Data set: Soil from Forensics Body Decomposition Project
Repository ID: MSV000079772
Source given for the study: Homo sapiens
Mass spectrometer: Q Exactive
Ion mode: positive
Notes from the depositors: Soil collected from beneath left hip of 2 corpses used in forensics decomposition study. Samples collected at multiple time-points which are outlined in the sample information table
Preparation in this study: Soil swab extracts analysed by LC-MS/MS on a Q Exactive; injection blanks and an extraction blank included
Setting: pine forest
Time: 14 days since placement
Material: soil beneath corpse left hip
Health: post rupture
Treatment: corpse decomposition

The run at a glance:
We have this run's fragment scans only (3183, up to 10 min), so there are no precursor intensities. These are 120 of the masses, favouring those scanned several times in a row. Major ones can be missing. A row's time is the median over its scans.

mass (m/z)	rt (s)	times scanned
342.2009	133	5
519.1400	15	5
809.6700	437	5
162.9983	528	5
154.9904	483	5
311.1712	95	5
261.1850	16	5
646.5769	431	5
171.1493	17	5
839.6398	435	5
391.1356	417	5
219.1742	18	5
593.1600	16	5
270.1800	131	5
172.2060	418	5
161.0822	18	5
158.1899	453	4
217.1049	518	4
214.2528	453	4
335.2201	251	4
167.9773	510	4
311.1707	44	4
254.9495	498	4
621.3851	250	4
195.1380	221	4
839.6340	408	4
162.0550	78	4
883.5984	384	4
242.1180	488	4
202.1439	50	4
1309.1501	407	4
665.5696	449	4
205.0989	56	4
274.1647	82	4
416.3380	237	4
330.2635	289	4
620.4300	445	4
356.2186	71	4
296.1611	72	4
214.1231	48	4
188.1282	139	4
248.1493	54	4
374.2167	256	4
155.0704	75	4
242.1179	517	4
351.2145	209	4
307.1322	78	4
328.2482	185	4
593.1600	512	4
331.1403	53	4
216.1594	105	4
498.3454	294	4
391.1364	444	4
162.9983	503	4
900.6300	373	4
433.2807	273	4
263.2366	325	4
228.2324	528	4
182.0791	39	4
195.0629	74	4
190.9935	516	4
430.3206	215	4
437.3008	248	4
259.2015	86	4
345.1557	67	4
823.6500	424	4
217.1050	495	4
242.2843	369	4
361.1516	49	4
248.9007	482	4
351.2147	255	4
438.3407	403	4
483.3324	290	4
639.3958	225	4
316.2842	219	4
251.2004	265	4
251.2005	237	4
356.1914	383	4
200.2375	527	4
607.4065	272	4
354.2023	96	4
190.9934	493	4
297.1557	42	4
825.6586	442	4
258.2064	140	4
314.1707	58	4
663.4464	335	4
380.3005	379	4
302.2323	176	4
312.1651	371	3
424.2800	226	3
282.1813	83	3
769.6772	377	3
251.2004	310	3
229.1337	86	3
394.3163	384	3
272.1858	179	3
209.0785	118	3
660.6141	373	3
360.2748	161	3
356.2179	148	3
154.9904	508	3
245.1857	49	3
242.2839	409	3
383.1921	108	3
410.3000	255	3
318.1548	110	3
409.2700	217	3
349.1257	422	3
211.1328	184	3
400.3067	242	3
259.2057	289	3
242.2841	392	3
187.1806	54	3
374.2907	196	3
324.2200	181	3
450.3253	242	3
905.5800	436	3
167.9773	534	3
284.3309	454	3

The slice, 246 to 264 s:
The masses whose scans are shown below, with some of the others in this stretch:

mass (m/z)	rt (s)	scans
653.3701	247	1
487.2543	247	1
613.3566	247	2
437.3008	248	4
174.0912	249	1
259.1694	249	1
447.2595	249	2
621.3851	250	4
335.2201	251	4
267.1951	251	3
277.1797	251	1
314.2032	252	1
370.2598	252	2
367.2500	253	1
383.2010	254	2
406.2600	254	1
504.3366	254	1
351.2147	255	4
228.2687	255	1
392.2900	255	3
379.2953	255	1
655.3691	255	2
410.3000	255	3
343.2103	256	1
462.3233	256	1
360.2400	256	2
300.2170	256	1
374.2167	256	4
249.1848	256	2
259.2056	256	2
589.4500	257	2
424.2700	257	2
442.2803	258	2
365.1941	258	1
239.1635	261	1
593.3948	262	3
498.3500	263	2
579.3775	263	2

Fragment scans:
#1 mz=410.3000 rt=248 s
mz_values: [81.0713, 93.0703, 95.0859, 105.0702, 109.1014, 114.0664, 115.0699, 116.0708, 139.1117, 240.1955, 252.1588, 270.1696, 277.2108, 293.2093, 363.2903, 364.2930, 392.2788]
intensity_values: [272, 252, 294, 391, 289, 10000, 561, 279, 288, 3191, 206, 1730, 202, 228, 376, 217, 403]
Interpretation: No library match. Ranked ion formulas (unconfirmed): C22H40N3O4+ 0.44. Small ions: 114.0664 C4H8N3O+.

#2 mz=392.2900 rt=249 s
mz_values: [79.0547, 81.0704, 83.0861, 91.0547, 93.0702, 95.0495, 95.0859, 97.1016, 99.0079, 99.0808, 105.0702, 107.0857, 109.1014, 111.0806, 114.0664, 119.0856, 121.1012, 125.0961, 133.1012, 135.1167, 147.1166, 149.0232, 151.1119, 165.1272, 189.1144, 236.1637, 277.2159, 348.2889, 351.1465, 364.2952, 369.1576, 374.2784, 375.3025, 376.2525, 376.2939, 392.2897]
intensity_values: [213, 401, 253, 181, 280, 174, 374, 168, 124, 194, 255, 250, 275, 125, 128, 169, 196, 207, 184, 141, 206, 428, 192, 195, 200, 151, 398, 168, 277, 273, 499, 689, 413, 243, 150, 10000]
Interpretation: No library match. No formula scored well. Losses from the precursor: CO to 364.2952. Small ions: 151.1119 C10H15O+, 147.1166 C11H15+, 135.1167 C10H15+, 119.0856 C9H11+, 114.0664 C4H8N3O+, 111.0806 C7H11O+, 109.1014 C8H13+, 107.0857 C8H11+, 105.0702 C8H9+, 99.0808 C6H11O+, 99.0079 C4H3O3+, 97.1016 C7H13+, 95.0859 C7H11+, 95.0495 C6H7O+, 93.0702 C7H9+, 91.0547 C7H7+, 83.0861 C6H11+, 81.0704 C6H9+, 79.0547 C6H7+.

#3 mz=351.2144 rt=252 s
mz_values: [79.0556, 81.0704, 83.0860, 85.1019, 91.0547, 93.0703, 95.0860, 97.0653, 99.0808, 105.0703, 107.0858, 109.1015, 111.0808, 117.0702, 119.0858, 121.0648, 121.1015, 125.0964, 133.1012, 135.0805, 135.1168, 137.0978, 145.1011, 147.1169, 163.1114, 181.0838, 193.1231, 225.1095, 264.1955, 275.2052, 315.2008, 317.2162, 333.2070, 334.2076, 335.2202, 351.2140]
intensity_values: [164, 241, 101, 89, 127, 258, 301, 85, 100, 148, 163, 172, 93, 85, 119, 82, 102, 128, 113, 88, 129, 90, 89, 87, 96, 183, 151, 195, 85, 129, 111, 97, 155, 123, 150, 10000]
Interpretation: Ion formula probably C18H32NaO5+. Another ion of the same compound would help confirm this. Confidence 0.87.
Peaks:
  81.0704 C6H9+
  83.0860 C6H11+
  85.1019 C6H13+
  91.0547 C7H7+
  93.0703 C7H9+
  95.0860 C7H11+
  97.0653 C6H9O+
  99.0808 C6H11O+
  105.0703 C8H9+
  107.0858 C8H11+
  109.1015 C8H13+
  111.0808 C7H11O+
  117.0702 C9H9+
  119.0858 C9H11+
  121.0648 C8H9O+
  135.0805 C9H11O+
  135.1168 C10H15+
  145.1011 C11H13+
  147.1169 C11H15+
  163.1114 C11H15O+
  181.0838 C8H14NaO3+
  193.1231 C12H17O2+
  225.1095 C10H18NaO4+
  351.2140 C18H32NaO5+ (precursor)

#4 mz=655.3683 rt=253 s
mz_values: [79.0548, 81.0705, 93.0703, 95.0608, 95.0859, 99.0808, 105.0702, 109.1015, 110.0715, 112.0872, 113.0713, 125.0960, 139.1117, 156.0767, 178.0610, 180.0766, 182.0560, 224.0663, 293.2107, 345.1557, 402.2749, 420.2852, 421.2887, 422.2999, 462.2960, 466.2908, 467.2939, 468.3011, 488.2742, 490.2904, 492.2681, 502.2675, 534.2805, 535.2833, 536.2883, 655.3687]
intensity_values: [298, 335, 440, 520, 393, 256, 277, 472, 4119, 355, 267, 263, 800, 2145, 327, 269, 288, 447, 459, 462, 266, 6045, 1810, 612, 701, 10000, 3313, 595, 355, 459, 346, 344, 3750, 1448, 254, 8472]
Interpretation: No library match. No formula scored well. Small ions: 156.0767 C6H10N3O2+, 139.1117 C9H15O+, 110.0715 C5H8N3+, 95.0608 C5H7N2+.

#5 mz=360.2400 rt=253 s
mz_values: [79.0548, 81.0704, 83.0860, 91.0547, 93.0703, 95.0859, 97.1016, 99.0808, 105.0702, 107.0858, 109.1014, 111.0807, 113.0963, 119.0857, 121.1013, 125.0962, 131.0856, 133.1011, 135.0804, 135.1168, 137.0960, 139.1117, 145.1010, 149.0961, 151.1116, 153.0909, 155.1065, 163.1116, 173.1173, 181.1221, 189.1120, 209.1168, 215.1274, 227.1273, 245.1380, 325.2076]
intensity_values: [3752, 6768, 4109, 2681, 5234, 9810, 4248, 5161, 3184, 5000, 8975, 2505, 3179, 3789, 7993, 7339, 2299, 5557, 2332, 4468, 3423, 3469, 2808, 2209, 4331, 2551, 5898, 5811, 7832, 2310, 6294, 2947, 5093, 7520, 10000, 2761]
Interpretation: Ion formula probably C18H34NO6+. Confidence 0.61.
Peaks:
  79.0548 C6H7+
  81.0704 C6H9+
  83.0860 C6H11+
  91.0547 C7H7+
  93.0703 C7H9+
  95.0859 C7H11+
  97.1016 C7H13+
  99.0808 C6H11O+
  105.0702 C8H9+
  107.0858 C8H11+
  109.1014 C8H13+
  111.0807 C7H11O+
  113.0963 C7H13O+
  119.0857 C9H11+
  131.0856 C10H11+
  135.0804 C9H11O+
  135.1168 C10H15+
  137.0960 C9H13O+
  139.1117 C9H15O+
  145.1010 C11H13+
  149.0961 C10H13O+
  151.1116 C10H15O+
  153.0909 C9H13O2+
  155.1065 C9H15O2+
  163.1116 C11H15O+
  173.1173 C9H17O3+
  181.1221 C11H17O2+
  189.1120 C9H17O4+
  215.1274 C11H19O4+
  227.1273 C12H19O4+
  245.1380 C12H21O5+

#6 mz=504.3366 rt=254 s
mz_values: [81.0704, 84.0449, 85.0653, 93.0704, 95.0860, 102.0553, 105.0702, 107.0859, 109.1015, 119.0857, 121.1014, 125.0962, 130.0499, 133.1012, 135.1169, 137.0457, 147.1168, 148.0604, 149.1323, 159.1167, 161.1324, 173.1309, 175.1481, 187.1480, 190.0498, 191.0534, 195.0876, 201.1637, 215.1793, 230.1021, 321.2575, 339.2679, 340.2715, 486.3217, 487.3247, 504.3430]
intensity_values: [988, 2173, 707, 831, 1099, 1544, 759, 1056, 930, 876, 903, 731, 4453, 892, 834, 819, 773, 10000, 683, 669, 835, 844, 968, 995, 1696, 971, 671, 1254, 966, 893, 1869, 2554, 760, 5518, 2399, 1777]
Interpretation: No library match. No formula scored well. Small ions: 161.1324 C12H17+, 159.1167 C12H15+, 149.1323 C11H17+, 147.1168 C11H15+, 135.1169 C10H15+, 130.0499 C5H8NO3+, 119.0857 C9H11+, 109.1015 C8H13+, 107.0859 C8H11+, 105.0702 C8H9+, 102.0553 C4H8NO2+, 95.0860 C7H11+, 93.0704 C7H9+, 85.0653 C5H9O+, 84.0449 C4H6NO+, 81.0704 C6H9+.

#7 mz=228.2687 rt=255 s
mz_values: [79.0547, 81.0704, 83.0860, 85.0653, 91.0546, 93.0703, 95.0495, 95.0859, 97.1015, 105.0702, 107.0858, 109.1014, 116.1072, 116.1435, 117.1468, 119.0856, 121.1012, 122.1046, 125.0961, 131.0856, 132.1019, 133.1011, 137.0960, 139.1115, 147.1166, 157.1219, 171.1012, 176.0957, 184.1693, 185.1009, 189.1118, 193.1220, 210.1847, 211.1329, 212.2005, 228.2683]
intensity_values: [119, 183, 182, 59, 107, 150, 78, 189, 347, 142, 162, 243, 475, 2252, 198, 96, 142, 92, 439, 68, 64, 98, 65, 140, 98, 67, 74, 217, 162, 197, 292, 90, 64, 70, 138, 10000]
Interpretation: Composition C15H34N+; not identified further. Confidence 0.97. Likely class: Organonitrogen compounds.
Peaks:
  83.0860 C6H11+
  97.1015 C7H13+
  116.1435 C7H18N+
  228.2683 C15H34N+ (precursor)

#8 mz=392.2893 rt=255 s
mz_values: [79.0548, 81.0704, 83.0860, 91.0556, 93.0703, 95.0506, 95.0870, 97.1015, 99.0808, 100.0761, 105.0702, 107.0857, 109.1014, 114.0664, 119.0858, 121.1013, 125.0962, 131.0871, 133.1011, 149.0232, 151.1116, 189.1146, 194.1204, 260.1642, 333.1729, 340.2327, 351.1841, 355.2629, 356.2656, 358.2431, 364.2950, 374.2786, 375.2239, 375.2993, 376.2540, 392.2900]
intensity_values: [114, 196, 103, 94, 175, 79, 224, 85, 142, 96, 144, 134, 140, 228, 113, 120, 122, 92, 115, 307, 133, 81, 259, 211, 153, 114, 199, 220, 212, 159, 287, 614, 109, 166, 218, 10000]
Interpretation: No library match. No formula scored well. Losses from the precursor: H2O to 374.2786, CO to 364.2950. Small ions: 119.0858 C9H11+, 114.0664 C4H8N3O+, 109.1014 C8H13+, 107.0857 C8H11+, 105.0702 C8H9+, 100.0761 C5H10NO+, 99.0808 C6H11O+, 97.1015 C7H13+, 93.0703 C7H9+, 83.0860 C6H11+, 81.0704 C6H9+, 79.0548 C6H7+.

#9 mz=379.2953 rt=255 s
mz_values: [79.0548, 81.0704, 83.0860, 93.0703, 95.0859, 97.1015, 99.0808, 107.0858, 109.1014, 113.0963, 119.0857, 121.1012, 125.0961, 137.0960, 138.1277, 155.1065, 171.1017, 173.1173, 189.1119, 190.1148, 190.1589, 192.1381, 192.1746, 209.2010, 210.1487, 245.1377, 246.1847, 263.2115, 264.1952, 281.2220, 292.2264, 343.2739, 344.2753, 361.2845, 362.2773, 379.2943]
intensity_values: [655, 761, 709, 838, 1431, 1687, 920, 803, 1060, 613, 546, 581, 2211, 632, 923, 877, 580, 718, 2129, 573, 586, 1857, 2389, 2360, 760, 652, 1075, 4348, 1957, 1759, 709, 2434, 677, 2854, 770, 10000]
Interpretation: Composition C22H39N2O3+; not identified further. Confidence 0.98.
Peaks:
  79.0548 C6H7+
  81.0704 C6H9+
  83.0860 C6H11+
  93.0703 C7H9+
  95.0859 C7H11+
  97.1015 C7H13+
  99.0808 C6H11O+
  107.0858 C8H11+
  109.1014 C8H13+
  113.0963 C7H13O+
  119.0857 C9H11+
  137.0960 C9H13O+
  138.1277 C9H16N+
  155.1065 C9H15O2+
  171.1017 C9H15O3+
  173.1173 C9H17O3+
  190.1589 C13H20N+
  192.1381 C12H18NO+
  192.1746 C13H22N+
  209.2010 C13H25N2+
  210.1487 C12H20NO2+
  246.1847 C16H24NO+
  263.2115 C16H27N2O+
  264.1952 C16H26NO2+
  281.2220 C16H29N2O2+ loss of C6H10O
  292.2264 C18H30NO2+ loss of C4H9NO
  343.2739 C22H35N2O+ loss of 2 H2O
  361.2845 C22H37N2O2+ loss of H2O
  379.2943 C22H39N2O3+ (precursor)

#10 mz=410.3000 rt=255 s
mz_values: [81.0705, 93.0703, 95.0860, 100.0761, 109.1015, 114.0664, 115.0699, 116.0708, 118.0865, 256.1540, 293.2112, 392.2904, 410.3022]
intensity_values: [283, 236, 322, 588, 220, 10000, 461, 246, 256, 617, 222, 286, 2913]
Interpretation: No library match. Ranked ion formulas (unconfirmed): C22H40N3O4+ 0.76. If right, neutral C22H39N3O4, [M+H]+. If C22H40N3O4+: assigned product ions: 256.1540 C13H22NO4+, 114.0664 C4H8N3O+, 100.0761 C5H10NO+.

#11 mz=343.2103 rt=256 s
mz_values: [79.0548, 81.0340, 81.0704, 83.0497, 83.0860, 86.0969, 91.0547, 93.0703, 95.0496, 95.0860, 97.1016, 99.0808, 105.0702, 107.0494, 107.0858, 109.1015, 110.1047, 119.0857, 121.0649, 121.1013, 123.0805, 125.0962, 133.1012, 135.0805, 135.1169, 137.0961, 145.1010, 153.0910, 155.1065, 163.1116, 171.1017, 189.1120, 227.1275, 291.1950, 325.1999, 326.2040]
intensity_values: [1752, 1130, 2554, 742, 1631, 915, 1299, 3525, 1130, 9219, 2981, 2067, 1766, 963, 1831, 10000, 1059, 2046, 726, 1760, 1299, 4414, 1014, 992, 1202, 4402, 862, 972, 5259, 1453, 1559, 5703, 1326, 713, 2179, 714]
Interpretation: C18H31O6+; most likely C18H30O6 as [M+H]+. No structure assigned. Confidence 0.84.
Peaks:
  79.0548 C6H7+
  81.0340 C5H5O+
  81.0704 C6H9+
  83.0497 C5H7O+
  83.0860 C6H11+
  91.0547 C7H7+
  93.0703 C7H9+
  95.0496 C6H7O+
  95.0860 C7H11+
  97.1016 C7H13+
  99.0808 C6H11O+
  105.0702 C8H9+
  107.0494 C7H7O+
  107.0858 C8H11+
  109.1015 C8H13+
  119.0857 C9H11+
  121.0649 C8H9O+
  123.0805 C8H11O+
  135.0805 C9H11O+
  135.1169 C10H15+
  137.0961 C9H13O+
  145.1010 C11H13+
  153.0910 C9H13O2+
  155.1065 C9H15O2+
  163.1116 C11H15O+
  171.1017 C9H15O3+
  189.1120 C9H17O4+
  227.1275 C12H19O4+

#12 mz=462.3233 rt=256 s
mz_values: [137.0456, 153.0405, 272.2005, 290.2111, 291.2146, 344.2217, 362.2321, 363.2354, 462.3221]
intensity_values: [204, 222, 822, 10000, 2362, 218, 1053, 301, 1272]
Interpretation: Ion formula probably C27H44NO5+. Confidence 0.60.
Peaks:
  272.2005 C18H26NO+
  290.2111 C18H28NO2+
  362.2321 C21H32NO4+
  462.3221 C27H44NO5+ (precursor)

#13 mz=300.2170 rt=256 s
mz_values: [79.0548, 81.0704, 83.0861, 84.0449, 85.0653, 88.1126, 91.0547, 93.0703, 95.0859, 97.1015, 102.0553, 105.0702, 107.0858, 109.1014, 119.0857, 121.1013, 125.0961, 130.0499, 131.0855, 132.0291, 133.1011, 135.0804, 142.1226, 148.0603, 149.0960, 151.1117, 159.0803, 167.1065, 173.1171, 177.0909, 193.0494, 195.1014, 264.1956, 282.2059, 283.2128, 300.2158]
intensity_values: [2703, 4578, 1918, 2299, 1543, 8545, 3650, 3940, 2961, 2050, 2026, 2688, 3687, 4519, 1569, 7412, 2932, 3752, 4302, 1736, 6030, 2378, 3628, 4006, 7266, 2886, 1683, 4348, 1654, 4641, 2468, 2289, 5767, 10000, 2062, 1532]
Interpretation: C16H30NO4+; most likely C16H29NO4 as [M+H]+. No structure assigned. Confidence 0.84.
Peaks:
  79.0548 C6H7+
  81.0704 C6H9+
  83.0861 C6H11+
  84.0449 C4H6NO+
  85.0653 C5H9O+
  88.1126 C5H14N+
  91.0547 C7H7+
  93.0703 C7H9+
  95.0859 C7H11+
  97.1015 C7H13+
  102.0553 C4H8NO2+
  105.0702 C8H9+
  107.0858 C8H11+
  109.1014 C8H13+
  119.0857 C9H11+
  130.0499 C5H8NO3+
  131.0855 C10H11+
  132.0291 C4H6NO4+
  135.0804 C9H11O+
  142.1226 C8H16NO+
  148.0603 C5H10NO4+
  149.0960 C10H13O+
  151.1117 C10H15O+
  159.0803 C11H11O+
  167.1065 C10H15O2+
  173.1171 C9H17O3+
  264.1956 C16H26NO2+ loss of 2 H2O
  282.2059 C16H28NO3+ loss of H2O
  300.2158 C16H30NO4+ (precursor)

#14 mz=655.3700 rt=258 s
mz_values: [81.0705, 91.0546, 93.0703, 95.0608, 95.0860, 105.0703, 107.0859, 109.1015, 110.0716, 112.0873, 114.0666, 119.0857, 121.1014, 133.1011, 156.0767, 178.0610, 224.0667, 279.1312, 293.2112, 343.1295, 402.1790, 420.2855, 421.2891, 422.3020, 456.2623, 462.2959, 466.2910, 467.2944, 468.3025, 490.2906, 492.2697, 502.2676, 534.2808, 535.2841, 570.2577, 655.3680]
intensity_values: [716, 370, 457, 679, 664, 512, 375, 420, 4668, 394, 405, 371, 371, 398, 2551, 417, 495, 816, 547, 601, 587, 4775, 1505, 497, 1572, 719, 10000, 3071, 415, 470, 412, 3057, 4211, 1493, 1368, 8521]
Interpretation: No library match. No formula scored well. Small ions: 156.0767 C6H10N3O2+, 110.0716 C5H8N3+, 105.0703 C8H9+, 95.0860 C7H11+, 95.0608 C5H7N2+, 81.0705 C6H9+.

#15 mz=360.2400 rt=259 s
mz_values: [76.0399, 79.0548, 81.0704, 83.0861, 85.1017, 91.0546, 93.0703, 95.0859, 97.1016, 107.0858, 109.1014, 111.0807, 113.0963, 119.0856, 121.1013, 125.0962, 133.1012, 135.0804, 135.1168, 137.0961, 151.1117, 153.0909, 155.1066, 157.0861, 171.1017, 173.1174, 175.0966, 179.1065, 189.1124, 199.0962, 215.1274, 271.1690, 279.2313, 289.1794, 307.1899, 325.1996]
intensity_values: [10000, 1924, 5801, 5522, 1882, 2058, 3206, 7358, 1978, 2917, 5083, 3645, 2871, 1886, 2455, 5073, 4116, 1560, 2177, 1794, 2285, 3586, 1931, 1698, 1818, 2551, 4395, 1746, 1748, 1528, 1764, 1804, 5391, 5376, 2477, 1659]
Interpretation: Ion formula probably C18H34NO6+. Confidence 0.74.
Peaks:
  76.0399 C2H6NO2+
  79.0548 C6H7+
  81.0704 C6H9+
  83.0861 C6H11+
  85.1017 C6H13+
  91.0546 C7H7+
  93.0703 C7H9+
  95.0859 C7H11+
  97.1016 C7H13+
  107.0858 C8H11+
  109.1014 C8H13+
  111.0807 C7H11O+
  113.0963 C7H13O+
  119.0856 C9H11+
  135.0804 C9H11O+
  135.1168 C10H15+
  137.0961 C9H13O+
  151.1117 C10H15O+
  153.0909 C9H13O2+
  155.1066 C9H15O2+
  157.0861 C8H13O3+
  171.1017 C9H15O3+
  173.1174 C9H17O3+
  175.0966 C8H15O4+
  179.1065 C11H15O2+
  189.1124 C9H17O4+
  199.0962 C10H15O4+
  215.1274 C11H19O4+
  271.1690 C18H23O2+
  289.1794 C18H25O3+
  307.1899 C18H27O4+ loss of 2 H2O + NH3

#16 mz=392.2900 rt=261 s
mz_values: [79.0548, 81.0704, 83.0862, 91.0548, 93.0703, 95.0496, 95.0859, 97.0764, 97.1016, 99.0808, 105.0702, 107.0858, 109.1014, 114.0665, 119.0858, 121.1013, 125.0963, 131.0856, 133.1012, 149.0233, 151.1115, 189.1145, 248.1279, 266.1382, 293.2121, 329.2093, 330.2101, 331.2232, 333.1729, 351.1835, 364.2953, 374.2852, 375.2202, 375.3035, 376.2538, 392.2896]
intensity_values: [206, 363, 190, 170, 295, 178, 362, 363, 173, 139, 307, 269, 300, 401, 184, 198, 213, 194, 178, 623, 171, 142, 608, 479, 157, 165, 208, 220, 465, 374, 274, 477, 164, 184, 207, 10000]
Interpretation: Ion formula probably C22H38N3O3+. Confidence 0.59.
Peaks:
  79.0548 C6H7+
  81.0704 C6H9+
  83.0862 C6H11+
  91.0548 C7H7+
  93.0703 C7H9+
  95.0496 C6H7O+
  95.0859 C7H11+
  97.0764 C5H9N2+
  97.1016 C7H13+
  99.0808 C6H11O+
  105.0702 C8H9+
  107.0858 C8H11+
  109.1014 C8H13+
  114.0665 C4H8N3O+
  119.0858 C9H11+
  131.0856 C10H11+
  149.0233 C8H5O3+
  151.1115 C10H15O+
  189.1145 C12H15NO+•
  248.1279 C14H18NO3+
  293.2121 C18H29O3+ loss of C4H9N3
  364.2953 C21H38N3O2+ loss of CO
  392.2896 C22H38N3O3+ (precursor)

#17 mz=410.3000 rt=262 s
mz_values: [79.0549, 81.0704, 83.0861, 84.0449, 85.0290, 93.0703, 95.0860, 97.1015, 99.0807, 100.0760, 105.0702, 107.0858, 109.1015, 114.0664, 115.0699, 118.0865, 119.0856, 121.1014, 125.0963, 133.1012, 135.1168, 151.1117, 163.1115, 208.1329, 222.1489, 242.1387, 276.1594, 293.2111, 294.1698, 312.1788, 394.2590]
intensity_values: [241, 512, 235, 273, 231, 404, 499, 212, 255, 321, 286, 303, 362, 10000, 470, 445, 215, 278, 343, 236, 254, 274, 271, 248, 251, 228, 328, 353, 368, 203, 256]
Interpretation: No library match. Ranked ion formulas (unconfirmed): C22H40N3O4+ 0.09. Small ions: 114.0664 C4H8N3O+, 81.0704 C6H9+.

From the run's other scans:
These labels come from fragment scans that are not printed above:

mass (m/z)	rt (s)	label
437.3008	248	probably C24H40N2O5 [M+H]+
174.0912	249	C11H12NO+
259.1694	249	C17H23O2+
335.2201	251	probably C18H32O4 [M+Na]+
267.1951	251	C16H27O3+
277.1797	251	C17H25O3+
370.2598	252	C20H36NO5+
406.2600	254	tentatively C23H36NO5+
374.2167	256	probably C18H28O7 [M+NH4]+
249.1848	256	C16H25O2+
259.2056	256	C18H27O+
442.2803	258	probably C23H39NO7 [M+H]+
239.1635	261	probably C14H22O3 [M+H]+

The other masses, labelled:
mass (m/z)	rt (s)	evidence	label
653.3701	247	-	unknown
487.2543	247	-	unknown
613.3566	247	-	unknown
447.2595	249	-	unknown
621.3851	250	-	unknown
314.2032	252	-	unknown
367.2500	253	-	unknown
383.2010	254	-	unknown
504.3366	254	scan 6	unknown
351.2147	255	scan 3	tentatively C18H32NaO5+
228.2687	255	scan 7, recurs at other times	C15H34N+ (perhaps background, or a peak's tail)
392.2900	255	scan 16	tentatively C22H38N3O3+
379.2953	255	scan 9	C22H39N2O3+
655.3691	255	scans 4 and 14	unknown
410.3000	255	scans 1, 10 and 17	unknown
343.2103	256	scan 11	probably C18H30O6 [M+H]+
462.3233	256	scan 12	tentatively C27H44NO5+
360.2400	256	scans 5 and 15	tentatively C18H34NO6+
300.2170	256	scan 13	probably C16H29NO4 [M+H]+
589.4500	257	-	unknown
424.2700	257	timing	probably [M+H-H2O]+ of the molecule that gives 442.2803 (C23H39NO7)
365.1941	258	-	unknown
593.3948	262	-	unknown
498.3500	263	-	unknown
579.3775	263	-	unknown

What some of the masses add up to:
- At 258 s, 2 masses probably come from one molecule, C23H39NO7: 442.2803 [M+H]+ and 424.2700 [M+H-H2O]+.